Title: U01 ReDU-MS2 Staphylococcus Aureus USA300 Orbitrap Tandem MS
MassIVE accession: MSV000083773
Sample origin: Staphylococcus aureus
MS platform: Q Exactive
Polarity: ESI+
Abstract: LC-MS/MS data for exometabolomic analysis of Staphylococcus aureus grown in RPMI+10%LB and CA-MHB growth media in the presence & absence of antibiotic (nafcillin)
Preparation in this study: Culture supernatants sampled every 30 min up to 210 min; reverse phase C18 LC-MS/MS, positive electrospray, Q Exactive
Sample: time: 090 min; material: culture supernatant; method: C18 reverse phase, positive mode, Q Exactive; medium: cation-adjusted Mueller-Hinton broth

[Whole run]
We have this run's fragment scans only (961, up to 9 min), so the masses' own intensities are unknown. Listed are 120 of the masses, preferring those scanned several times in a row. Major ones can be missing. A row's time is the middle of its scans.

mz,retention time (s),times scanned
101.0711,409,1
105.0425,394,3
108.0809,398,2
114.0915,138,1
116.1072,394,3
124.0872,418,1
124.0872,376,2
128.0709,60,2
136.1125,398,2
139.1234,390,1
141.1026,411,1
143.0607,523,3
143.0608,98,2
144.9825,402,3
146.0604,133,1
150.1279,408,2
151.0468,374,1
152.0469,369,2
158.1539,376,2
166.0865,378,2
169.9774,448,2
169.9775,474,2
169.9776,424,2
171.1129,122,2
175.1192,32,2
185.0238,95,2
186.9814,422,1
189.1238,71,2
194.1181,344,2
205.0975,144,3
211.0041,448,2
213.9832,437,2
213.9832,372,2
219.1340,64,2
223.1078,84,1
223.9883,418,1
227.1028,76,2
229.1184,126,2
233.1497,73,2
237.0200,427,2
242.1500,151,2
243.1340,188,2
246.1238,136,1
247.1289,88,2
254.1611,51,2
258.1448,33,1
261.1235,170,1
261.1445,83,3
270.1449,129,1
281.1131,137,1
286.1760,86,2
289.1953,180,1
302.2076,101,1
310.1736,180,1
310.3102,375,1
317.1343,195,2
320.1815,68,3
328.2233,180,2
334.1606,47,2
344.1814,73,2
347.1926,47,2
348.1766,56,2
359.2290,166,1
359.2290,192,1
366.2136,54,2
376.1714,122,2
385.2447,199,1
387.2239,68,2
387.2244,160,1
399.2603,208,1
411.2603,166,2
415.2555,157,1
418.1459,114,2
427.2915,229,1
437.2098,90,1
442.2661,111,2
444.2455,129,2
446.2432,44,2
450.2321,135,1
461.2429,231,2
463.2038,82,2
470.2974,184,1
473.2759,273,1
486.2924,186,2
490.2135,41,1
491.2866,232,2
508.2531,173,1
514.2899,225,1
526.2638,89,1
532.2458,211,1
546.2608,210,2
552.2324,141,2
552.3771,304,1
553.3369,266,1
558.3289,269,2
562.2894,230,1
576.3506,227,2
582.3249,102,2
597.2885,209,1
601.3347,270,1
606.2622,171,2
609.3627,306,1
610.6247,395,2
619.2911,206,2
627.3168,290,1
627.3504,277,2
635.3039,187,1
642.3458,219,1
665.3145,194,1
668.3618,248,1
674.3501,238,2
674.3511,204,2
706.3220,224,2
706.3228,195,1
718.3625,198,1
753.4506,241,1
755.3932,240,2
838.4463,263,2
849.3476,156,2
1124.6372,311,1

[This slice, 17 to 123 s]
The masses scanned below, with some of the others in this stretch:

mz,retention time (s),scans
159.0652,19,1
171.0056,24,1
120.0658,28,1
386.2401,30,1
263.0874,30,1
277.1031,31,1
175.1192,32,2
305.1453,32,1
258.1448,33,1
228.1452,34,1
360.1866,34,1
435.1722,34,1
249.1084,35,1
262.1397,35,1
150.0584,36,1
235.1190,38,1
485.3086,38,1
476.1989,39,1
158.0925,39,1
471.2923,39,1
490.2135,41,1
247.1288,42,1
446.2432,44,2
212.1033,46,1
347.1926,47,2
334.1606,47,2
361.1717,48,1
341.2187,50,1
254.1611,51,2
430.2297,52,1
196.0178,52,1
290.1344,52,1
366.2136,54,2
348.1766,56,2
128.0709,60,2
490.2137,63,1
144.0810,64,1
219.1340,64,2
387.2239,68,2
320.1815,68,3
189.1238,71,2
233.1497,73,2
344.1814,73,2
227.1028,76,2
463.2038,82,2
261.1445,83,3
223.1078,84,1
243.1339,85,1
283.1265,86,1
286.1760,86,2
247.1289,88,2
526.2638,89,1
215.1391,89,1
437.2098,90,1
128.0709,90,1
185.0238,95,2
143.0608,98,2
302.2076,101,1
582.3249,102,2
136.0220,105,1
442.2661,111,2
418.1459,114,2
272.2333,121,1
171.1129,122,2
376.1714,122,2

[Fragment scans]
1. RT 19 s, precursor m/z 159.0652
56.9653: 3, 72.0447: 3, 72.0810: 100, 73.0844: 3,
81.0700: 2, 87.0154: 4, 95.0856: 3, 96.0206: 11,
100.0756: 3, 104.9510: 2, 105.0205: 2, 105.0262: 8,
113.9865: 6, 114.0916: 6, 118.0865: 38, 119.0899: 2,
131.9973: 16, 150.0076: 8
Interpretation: Unassigned.

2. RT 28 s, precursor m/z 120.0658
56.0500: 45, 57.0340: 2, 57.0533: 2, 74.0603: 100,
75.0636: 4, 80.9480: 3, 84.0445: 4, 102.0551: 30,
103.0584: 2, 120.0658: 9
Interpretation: Likely formula C4H9NO3 ([M+H]+, ion C4H10NO3+). Likely class: Carboxylic acids and derivatives.
Candidates for C4H9NO3 [M+H]+, with the chance of each: 16% threonine, CC(O)C(N)C(=O)O | 84% none of these
Peaks: 56.0500 = C3H6N+ (loss of CH2O2 + H2O) | 74.0603 = C3H8NO+ (loss of CH2O2) | 102.0551 = C4H8NO2+ (loss of H2O) | 120.0658 = precursor

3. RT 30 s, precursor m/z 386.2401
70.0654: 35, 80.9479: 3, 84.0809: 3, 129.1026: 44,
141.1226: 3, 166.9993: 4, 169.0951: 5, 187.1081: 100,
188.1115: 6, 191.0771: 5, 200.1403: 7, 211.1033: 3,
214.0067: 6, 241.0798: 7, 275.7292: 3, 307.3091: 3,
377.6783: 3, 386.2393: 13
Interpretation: Likely formula C17H31N5O5 ([M+H]+, ion C17H32N5O5+). Likely class: Polypeptides.
Candidates for C17H31N5O5 [M+H]+, with the chance of each: 14% CC(NC(=O)C1CCCN1C(=O)C(C)NC(=O)C(N)CCCCN)C(=O)O (in silico) | 3% CC(N)C(=O)NC(CCCCN)C(=O)N1CCCC1C(=O)NC(C)C(=O)O (in silico) | 83% none of these
Peaks: 70.0654 = C4H8N+ | 129.1026 = C6H13N2O+ | 187.1081 = C8H15N2O3+ | 191.0771 = C5H11N4O4+ | 200.1403 = C9H18N3O2+ | 386.2393 = precursor

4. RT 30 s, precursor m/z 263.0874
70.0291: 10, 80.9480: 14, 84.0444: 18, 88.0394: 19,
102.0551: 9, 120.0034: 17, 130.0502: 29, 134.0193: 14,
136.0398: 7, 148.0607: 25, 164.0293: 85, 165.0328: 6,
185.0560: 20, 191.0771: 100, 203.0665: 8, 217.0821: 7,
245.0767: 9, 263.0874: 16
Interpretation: Composition C9H15N2O7+; not identified further.

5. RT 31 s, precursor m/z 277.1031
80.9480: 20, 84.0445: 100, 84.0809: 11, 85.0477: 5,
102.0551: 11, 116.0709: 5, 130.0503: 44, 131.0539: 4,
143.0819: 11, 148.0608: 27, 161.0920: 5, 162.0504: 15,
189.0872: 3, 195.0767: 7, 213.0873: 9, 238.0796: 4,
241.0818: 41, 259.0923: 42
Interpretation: Likely formula C10H16N2O7 ([M+H]+, ion C10H17N2O7+). Likely class: Carboxylic acids and derivatives.
Candidates for C10H16N2O7 [M+H]+, with the chance of each: 19% Glu-glu, NC(CCC(=O)O)C(=O)NC(CCC(=O)O)C(=O)O | 4% .gamma.-Glutamyl-L-glutamic Acid, NC(CCC(=O)NC(CCC(=O)O)C(=O)O)C(=O)O | 77% none of these
Peaks: 84.0445 = C4H6NO+ | 84.0809 = C5H10N+ | 102.0551 = C4H8NO2+ | 116.0709 = C5H10NO2+ | 130.0503 = C5H8NO3+ | 143.0819 = C6H11N2O2+ | 148.0608 = C5H10NO4+ | 161.0920 = C6H13N2O3+ | 195.0767 = C9H11N2O3+ | 213.0873 = C9H13N2O4+ (loss of CH2O2 + H2O) | 241.0818 = C10H13N2O5+ (loss of 2 H2O) | 259.0923 = C10H15N2O6+ (loss of H2O)

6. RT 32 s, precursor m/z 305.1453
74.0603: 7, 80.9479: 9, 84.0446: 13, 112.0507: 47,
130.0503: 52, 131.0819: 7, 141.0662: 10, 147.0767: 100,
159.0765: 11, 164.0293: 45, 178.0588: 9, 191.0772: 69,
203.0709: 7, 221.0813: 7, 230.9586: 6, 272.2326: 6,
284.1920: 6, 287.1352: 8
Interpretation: By mass alone: 159.0765 C6H11N2O3+, 147.0767 C5H11N2O3+, 141.0662 C6H9N2O2+, 131.0819 C5H11N2O2+, 130.0503 C5H8NO3+, 112.0507 C4H6N3O+, 84.0446 C4H6NO+, 74.0603 C3H8NO+.

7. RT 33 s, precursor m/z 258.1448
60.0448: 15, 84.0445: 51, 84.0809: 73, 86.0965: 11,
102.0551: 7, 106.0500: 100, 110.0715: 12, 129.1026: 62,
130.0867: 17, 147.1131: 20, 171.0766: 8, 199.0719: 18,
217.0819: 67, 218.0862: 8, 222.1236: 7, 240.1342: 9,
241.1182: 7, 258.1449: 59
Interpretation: Likely formula C11H21N3O5 ([M+H-H2O]+, ion C11H20N3O4+). Likely class: Carboxylic acids and derivatives. This scan alone may not settle the call.
Peaks: 60.0448 = C2H6NO+ | 84.0445 = C4H6NO+ | 84.0809 = C5H10N+ | 86.0965 = C5H12N+ | 102.0551 = C4H8NO2+ | 106.0500 = C3H8NO3+ | 110.0715 = C5H8N3+ | 129.1026 = C6H13N2O+ | 130.0867 = C6H12NO2+ | 147.1131 = C6H15N2O2+ | 171.0766 = C7H11N2O3+ (loss of C4H9NO) | 199.0719 = C8H11N2O4+ (loss of C3H9N) | 222.1236 = C11H16N3O2+ (loss of 2 H2O) | 240.1342 = C11H18N3O3+ (loss of H2O) | 241.1182 = C11H17N2O4+ (loss of NH3) | 258.1449 = precursor

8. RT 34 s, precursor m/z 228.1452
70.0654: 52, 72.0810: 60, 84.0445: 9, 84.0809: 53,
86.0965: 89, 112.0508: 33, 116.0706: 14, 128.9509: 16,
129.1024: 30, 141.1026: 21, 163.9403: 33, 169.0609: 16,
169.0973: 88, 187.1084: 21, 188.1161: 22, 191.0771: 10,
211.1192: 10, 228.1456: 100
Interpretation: Tentative composition C9H18N5O2+. The call may need more than this one scan.
Peaks: 70.0654 = C4H8N+ | 72.0810 = C4H10N+ | 84.0445 = C4H6NO+ | 84.0809 = C5H10N+ | 86.0965 = C5H12N+ | 112.0508 = C4H6N3O+ | 116.0706 = C5H10NO2+ | 129.1024 = C6H13N2O+ (loss of C3H5N3O) | 141.1026 = C7H13N2O+ (loss of C2H5N3O) | 169.0973 = C8H13N2O2+ (loss of CH5N3) | 211.1192 = C9H15N4O2+ (loss of NH3) | 228.1456 = precursor

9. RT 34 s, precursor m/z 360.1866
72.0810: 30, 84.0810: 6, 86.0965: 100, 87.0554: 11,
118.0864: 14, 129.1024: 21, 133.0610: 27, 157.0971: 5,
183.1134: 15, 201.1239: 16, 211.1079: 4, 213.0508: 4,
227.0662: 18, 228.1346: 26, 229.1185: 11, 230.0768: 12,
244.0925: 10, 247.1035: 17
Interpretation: By mass alone: 129.1024 C6H13N2O+, 118.0864 C5H12NO2+, 87.0554 C3H7N2O+, 86.0965 C5H12N+, 84.0810 C5H10N+, 72.0810 C4H10N+. Possible markers: 86.0965 (leucine or isoleucine immonium).

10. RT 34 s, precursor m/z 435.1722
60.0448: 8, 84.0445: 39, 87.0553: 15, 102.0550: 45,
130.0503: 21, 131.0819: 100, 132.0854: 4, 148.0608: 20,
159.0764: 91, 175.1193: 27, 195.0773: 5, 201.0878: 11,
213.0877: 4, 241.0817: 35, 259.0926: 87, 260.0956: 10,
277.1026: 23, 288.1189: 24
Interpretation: Likely formula C16H26N4O10 ([M+H]+, ion C16H27N4O10+). Likely class: Polypeptides.
Candidates for C16H26N4O10 [M+H]+, with the chance of each: 13% CC(NC(=O)C(N)CO)C(=O)NC(CCC(=O)O)C(=O)NC(CCC(=O)O)C(=O)O (in silico) | 87% none of these
Peaks: 60.0448 = C2H6NO+ | 84.0445 = C4H6NO+ | 87.0553 = C3H7N2O+ | 102.0550 = C4H8NO2+ | 130.0503 = C5H8NO3+ | 131.0819 = C5H11N2O2+ | 148.0608 = C5H10NO4+ | 159.0764 = C6H11N2O3+ | 175.1193 = C6H15N4O2+ | 195.0773 = C9H11N2O3+ | 201.0878 = C8H13N2O4+ | 213.0877 = C9H13N2O4+ | 241.0817 = C10H13N2O5+ | 259.0926 = C10H15N2O6+ | 277.1026 = C10H17N2O7+ | 288.1189 = C11H18N3O6+

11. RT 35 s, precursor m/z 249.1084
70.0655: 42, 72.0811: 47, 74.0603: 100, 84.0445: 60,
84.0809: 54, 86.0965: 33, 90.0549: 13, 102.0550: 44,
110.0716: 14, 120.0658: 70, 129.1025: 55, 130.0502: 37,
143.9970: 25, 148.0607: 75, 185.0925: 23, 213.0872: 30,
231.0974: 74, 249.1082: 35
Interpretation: Likely formula C9H16N2O6 ([M+H]+, ion C9H17N2O6+). Likely class: Carboxylic acids and derivatives.
Peaks: 70.0655 = C4H8N+ | 72.0811 = C4H10N+ | 74.0603 = C3H8NO+ | 84.0445 = C4H6NO+ | 84.0809 = C5H10N+ | 86.0965 = C5H12N+ | 90.0549 = C3H8NO2+ | 102.0550 = C4H8NO2+ | 120.0658 = C4H10NO3+ | 129.1025 = C6H13N2O+ | 130.0502 = C5H8NO3+ | 148.0607 = C5H10NO4+ | 185.0925 = C8H13N2O3+ (loss of CH2O2 + H2O) | 213.0872 = C9H13N2O4+ (loss of 2 H2O) | 231.0974 = C9H15N2O5+ (loss of H2O) | 249.1082 = precursor

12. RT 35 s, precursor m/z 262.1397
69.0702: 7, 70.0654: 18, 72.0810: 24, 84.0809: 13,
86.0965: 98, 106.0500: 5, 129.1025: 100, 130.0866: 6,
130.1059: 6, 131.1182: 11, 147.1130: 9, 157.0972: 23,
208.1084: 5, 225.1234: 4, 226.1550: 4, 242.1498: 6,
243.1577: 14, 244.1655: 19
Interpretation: Likely formula C10H19N3O5 ([M+H]+, ion C10H20N3O5+).
Peaks: 69.0702 = C5H9+ | 70.0654 = C4H8N+ | 72.0810 = C4H10N+ | 84.0809 = C5H10N+ | 86.0965 = C5H12N+ | 106.0500 = C3H8NO3+ | 129.1025 = C6H13N2O+ | 130.0866 = C6H12NO2+ | 131.1182 = C6H15N2O+ | 147.1130 = C6H15N2O2+ | 157.0972 = C7H13N2O2+ | 208.1084 = C10H14N3O2+ (loss of 3 H2O)

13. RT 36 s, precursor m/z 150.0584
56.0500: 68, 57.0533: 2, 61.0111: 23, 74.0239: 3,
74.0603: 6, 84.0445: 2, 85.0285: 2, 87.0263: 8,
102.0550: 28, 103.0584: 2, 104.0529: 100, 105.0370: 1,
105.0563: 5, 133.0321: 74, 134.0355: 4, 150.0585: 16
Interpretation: [M+H]+, C5H11NO2S, CSCCC(N)C(=O)O, Methionine [level 2]. (Carboxylic acids and derivatives).
Peaks: 56.0500 = C3H6N+ (loss of C2H6O2S) | 61.0111 = C2H5S+ (loss of C3H7NO2) | 74.0239 = C2H4NO2+ (loss of C3H8S) | 74.0603 = C3H8NO+ (loss of C2H4OS) | 84.0445 = C4H6NO+ | 85.0285 = C4H5O2+ | 87.0263 = C4H7S+ (loss of CH5NO2) | 102.0550 = C4H8NO2+ (loss of CH4S) | 104.0529 = C4H10NS+ (loss of CH2O2) | 105.0370 = C4H9OS+ (loss of CH3NO) | 133.0321 = C5H9O2S+ (loss of NH3) | 150.0585 = precursor

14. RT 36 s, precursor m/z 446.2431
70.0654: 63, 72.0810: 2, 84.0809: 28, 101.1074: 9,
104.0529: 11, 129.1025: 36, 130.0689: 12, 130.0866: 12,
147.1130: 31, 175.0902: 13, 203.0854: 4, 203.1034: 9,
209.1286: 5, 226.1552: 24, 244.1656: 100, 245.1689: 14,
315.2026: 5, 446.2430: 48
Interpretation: Likely formula C19H35N5O5S ([M+H]+, ion C19H36N5O5S+). Likely class: Polypeptides.
Candidates for C19H35N5O5S [M+H]+, with the chance of each: 23% CSCCC(N)C(=O)NC(C)C(=O)N1CCCC1C(=O)NC(CCCCN)C(=O)O (in silico) | 77% none of these
Peaks: 70.0654 = C4H8N+ | 84.0809 = C5H10N+ | 101.1074 = C5H13N2+ | 104.0529 = C4H10NS+ | 129.1025 = C6H13N2O+ | 130.0689 = C6H12NS+ | 130.0866 = C6H12NO2+ | 147.1130 = C6H15N2O2+ | 175.0902 = C7H15N2OS+ | 203.1034 = C8H15N2O4+ | 209.1286 = C11H17N2O2+ | 226.1552 = C11H20N3O2+ | 244.1656 = C11H22N3O3+ | 315.2026 = C14H27N4O4+ | 446.2430 = precursor

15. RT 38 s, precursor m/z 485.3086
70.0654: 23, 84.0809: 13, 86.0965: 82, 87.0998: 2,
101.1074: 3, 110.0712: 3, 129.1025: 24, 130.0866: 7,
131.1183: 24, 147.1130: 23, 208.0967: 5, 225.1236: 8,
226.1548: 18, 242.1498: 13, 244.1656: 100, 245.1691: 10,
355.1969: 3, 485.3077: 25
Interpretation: Composition C22H41N6O6+; not identified further. Likely class: Polypeptides.
Peaks: 70.0654 = C4H8N+ | 84.0809 = C5H10N+ | 86.0965 = C5H12N+ | 129.1025 = C6H13N2O+ | 130.0866 = C6H12NO2+ | 131.1183 = C6H15N2O+ | 147.1130 = C6H15N2O2+ | 208.0967 = C11H14NO3+ | 225.1236 = C11H17N2O3+ | 226.1548 = C11H20N3O2+ | 242.1498 = C11H20N3O3+ | 244.1656 = C11H22N3O3+ | 485.3077 = precursor

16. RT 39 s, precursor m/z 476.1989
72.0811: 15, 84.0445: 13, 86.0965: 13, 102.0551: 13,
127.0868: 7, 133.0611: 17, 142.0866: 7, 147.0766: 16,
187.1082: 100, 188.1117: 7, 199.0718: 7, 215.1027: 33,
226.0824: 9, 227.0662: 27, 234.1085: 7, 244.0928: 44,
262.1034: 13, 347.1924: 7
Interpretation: Likely formula C18H29N5O10 ([M+H]+, ion C18H30N5O10+). Likely class: Polypeptides.
Candidates for C18H29N5O10 [M+H]+, with the chance of each: 20% CC(C)C(NC(=O)C(N)CC(=O)O)C(=O)NC(CCC(=O)O)C(=O)NC(CC(N)=O)C(=O)O (in silico) | 80% none of these
Peaks: 72.0811 = C4H10N+ | 84.0445 = C4H6NO+ | 86.0965 = C5H12N+ | 102.0551 = C4H8NO2+ | 127.0868 = C6H11N2O+ | 133.0611 = C4H9N2O3+ | 142.0866 = C7H12NO2+ | 147.0766 = C5H11N2O3+ | 187.1082 = C8H15N2O3+ | 199.0718 = C8H11N2O4+ | 215.1027 = C9H15N2O4+ | 226.0824 = C9H12N3O4+ | 227.0662 = C9H11N2O5+ | 234.1085 = C8H16N3O5+ | 244.0928 = C9H14N3O5+ | 262.1034 = C9H16N3O6+ | 347.1924 = C14H27N4O6+

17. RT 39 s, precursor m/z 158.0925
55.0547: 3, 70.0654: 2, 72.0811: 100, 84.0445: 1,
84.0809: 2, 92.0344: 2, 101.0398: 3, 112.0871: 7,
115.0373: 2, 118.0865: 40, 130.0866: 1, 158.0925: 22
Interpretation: Composition C6H12N3O2+; not identified further.
Peaks: 72.0811 = C4H10N+ (loss of C2H2N2O2) | 112.0871 = C5H10N3+ (loss of CH2O2) | 118.0865 = C5H12NO2+ (loss of CN2) | 158.0925 = precursor

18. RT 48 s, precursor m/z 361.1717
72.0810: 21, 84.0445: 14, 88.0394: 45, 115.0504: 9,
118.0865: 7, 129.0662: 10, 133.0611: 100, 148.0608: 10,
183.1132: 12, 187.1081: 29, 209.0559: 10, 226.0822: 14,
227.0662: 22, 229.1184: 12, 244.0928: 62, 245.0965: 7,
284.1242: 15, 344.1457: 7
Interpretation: Likely Asp-Gln-Val, CC(C)C(NC(=O)C(CCC(N)=O)NC(=O)C(N)CC(=O)O)C(=O)O or a close isomer (C14H24N4O7, [M+H]+).
Peaks: 72.0810 = C4H10N+ | 84.0445 = C4H6NO+ | 88.0394 = C3H6NO2+ | 115.0504 = C4H7N2O2+ | 118.0865 = C5H12NO2+ | 129.0662 = C5H9N2O2+ | 133.0611 = C4H9N2O3+ | 148.0608 = C5H10NO4+ | 183.1132 = C9H15N2O2+ | 187.1081 = C8H15N2O3+ | 226.0822 = C9H12N3O4+ | 227.0662 = C9H11N2O5+ | 229.1184 = C10H17N2O4+ | 244.0928 = C9H14N3O5+ | 284.1242 = C12H18N3O5+ (loss of C2H7NO2) | 344.1457 = C14H22N3O7+ (loss of NH3)

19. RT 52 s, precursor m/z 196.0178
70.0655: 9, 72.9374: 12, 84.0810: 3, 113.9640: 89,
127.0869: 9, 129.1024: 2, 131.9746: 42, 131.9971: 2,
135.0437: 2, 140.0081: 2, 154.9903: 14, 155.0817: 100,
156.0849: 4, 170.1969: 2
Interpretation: Reads as inorganic or metal-containing ion.

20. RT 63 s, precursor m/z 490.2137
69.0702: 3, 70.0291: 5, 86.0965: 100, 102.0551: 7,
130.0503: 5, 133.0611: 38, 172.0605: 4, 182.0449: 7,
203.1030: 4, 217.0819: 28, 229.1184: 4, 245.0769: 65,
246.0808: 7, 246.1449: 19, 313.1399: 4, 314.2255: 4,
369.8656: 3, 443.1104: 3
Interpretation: Likely magnesium adduct ion: MgC18H34N4O10+.

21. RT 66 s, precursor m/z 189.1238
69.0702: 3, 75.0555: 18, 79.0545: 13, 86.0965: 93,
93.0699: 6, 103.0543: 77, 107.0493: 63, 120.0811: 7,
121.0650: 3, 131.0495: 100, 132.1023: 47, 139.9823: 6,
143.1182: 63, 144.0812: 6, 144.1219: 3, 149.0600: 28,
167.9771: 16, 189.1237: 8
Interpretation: Likely formula C8H16N2O3 ([M+H]+, ion C8H17N2O3+).
Peaks: 75.0555 = C2H7N2O+ | 79.0545 = C6H7+ | 86.0965 = C5H12N+ | 93.0699 = C7H9+ | 107.0493 = C7H7O+ | 132.1023 = C6H14NO2+ (loss of C2H3NO) | 143.1182 = C7H15N2O+ (loss of CH2O2) | 189.1237 = precursor

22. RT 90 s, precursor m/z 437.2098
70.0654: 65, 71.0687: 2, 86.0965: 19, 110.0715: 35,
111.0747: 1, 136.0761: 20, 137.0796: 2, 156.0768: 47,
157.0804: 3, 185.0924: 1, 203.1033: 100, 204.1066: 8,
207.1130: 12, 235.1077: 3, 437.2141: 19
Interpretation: By mass alone: 156.0768 C6H10N3O2+, 136.0761 C8H10NO+, 110.0715 C5H8N3+, 86.0965 C5H12N+, 70.0654 C4H8N+. Possible markers: 136.0761 (tyrosine immonium), 110.0715 (histidine immonium), 86.0965 (leucine or isoleucine immonium).

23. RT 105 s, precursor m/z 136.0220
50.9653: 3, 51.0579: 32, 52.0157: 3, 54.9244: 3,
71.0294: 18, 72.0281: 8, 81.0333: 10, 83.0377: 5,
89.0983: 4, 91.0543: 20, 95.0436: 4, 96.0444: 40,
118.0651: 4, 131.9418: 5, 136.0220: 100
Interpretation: Unknown.

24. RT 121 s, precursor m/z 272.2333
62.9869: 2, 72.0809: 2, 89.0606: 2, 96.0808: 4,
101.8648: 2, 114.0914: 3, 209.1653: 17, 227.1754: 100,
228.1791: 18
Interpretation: Mass differences fit C2H7N to 227.1754. Formula candidates: C14H30N3O2+ 0.76. Top candidate: [M+H]+ of C14H29N3O2. If C14H30N3O2+: assigned product ions: 227.1754 C12H23N2O2+, 209.1653 C12H21N2O+, 96.0808 C6H10N+.

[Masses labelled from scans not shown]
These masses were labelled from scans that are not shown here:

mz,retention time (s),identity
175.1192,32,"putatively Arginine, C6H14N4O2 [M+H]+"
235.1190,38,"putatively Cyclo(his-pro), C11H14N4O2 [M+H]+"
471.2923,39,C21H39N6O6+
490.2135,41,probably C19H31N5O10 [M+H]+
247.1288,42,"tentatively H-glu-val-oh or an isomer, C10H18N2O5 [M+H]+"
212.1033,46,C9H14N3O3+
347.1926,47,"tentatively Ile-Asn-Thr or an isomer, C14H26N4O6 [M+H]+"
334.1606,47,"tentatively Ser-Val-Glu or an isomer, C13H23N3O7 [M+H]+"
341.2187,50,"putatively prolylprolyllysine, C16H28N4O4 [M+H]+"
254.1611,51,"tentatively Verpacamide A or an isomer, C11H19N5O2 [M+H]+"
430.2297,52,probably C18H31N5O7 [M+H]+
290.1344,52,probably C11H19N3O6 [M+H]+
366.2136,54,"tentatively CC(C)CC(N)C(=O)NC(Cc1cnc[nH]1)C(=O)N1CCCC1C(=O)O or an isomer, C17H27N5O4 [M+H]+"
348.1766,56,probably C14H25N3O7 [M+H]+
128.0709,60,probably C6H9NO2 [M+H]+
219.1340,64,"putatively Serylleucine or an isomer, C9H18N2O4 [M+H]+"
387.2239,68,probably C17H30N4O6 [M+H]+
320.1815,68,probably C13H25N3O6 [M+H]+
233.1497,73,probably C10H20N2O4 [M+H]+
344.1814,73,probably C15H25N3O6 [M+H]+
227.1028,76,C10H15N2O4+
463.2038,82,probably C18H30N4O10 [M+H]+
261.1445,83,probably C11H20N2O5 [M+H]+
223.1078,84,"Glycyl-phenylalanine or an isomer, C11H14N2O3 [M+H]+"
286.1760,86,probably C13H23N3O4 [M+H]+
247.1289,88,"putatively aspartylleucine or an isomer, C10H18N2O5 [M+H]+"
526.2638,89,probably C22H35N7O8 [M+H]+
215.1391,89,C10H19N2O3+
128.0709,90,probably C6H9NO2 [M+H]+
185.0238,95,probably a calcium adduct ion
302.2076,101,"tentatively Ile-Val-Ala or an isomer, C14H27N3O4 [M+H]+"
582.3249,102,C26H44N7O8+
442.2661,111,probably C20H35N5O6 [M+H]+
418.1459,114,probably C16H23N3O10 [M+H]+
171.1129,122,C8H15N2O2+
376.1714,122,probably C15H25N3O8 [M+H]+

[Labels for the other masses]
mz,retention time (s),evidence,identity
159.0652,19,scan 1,unknown
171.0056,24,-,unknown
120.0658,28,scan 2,probably C4H9NO3 [M+H]+
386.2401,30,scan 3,probably C17H31N5O5 [M+H]+
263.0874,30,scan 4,probably C9H15N2O7+
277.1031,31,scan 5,probably C10H16N2O7 [M+H]+
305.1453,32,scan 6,unknown
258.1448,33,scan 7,probably C11H21N3O5 [M+H-H2O]+
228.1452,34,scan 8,tentatively C9H18N5O2+
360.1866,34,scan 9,unknown
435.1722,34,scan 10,probably C16H26N4O10 [M+H]+
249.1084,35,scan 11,probably C9H16N2O6 [M+H]+
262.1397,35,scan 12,probably C10H19N3O5 [M+H]+
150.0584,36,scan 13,"putatively Methionine, C5H11NO2S [M+H]+"
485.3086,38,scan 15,C22H41N6O6+
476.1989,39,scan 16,probably C18H29N5O10 [M+H]+
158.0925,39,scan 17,C6H12N3O2+
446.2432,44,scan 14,probably C19H35N5O5S [M+H]+
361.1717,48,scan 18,"likely Asp-Gln-Val or an isomer, C14H24N4O7 [M+H]+"
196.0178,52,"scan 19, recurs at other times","probably an inorganic or metal-containing ion (perhaps background, or a peak's tail)"
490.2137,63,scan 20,probably a magnesium adduct ion
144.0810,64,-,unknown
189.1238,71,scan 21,probably C8H16N2O3 [M+H]+
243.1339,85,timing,probably [M+H-H2O]+ of the molecule that gives 261.1445 (C11H20N2O5)
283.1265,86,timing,probably [M+Na]+ of the molecule that gives 261.1445 (C11H20N2O5)
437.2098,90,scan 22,unknown
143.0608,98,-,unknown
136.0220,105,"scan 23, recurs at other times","unknown (perhaps background, or a peak's tail)"
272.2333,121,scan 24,unknown

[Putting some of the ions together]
- At 83 s, 3 masses probably come from one molecule, C11H20N2O5: 261.1445 [M+H]+, 283.1265 [M+Na]+ and 243.1339 [M+H-H2O]+.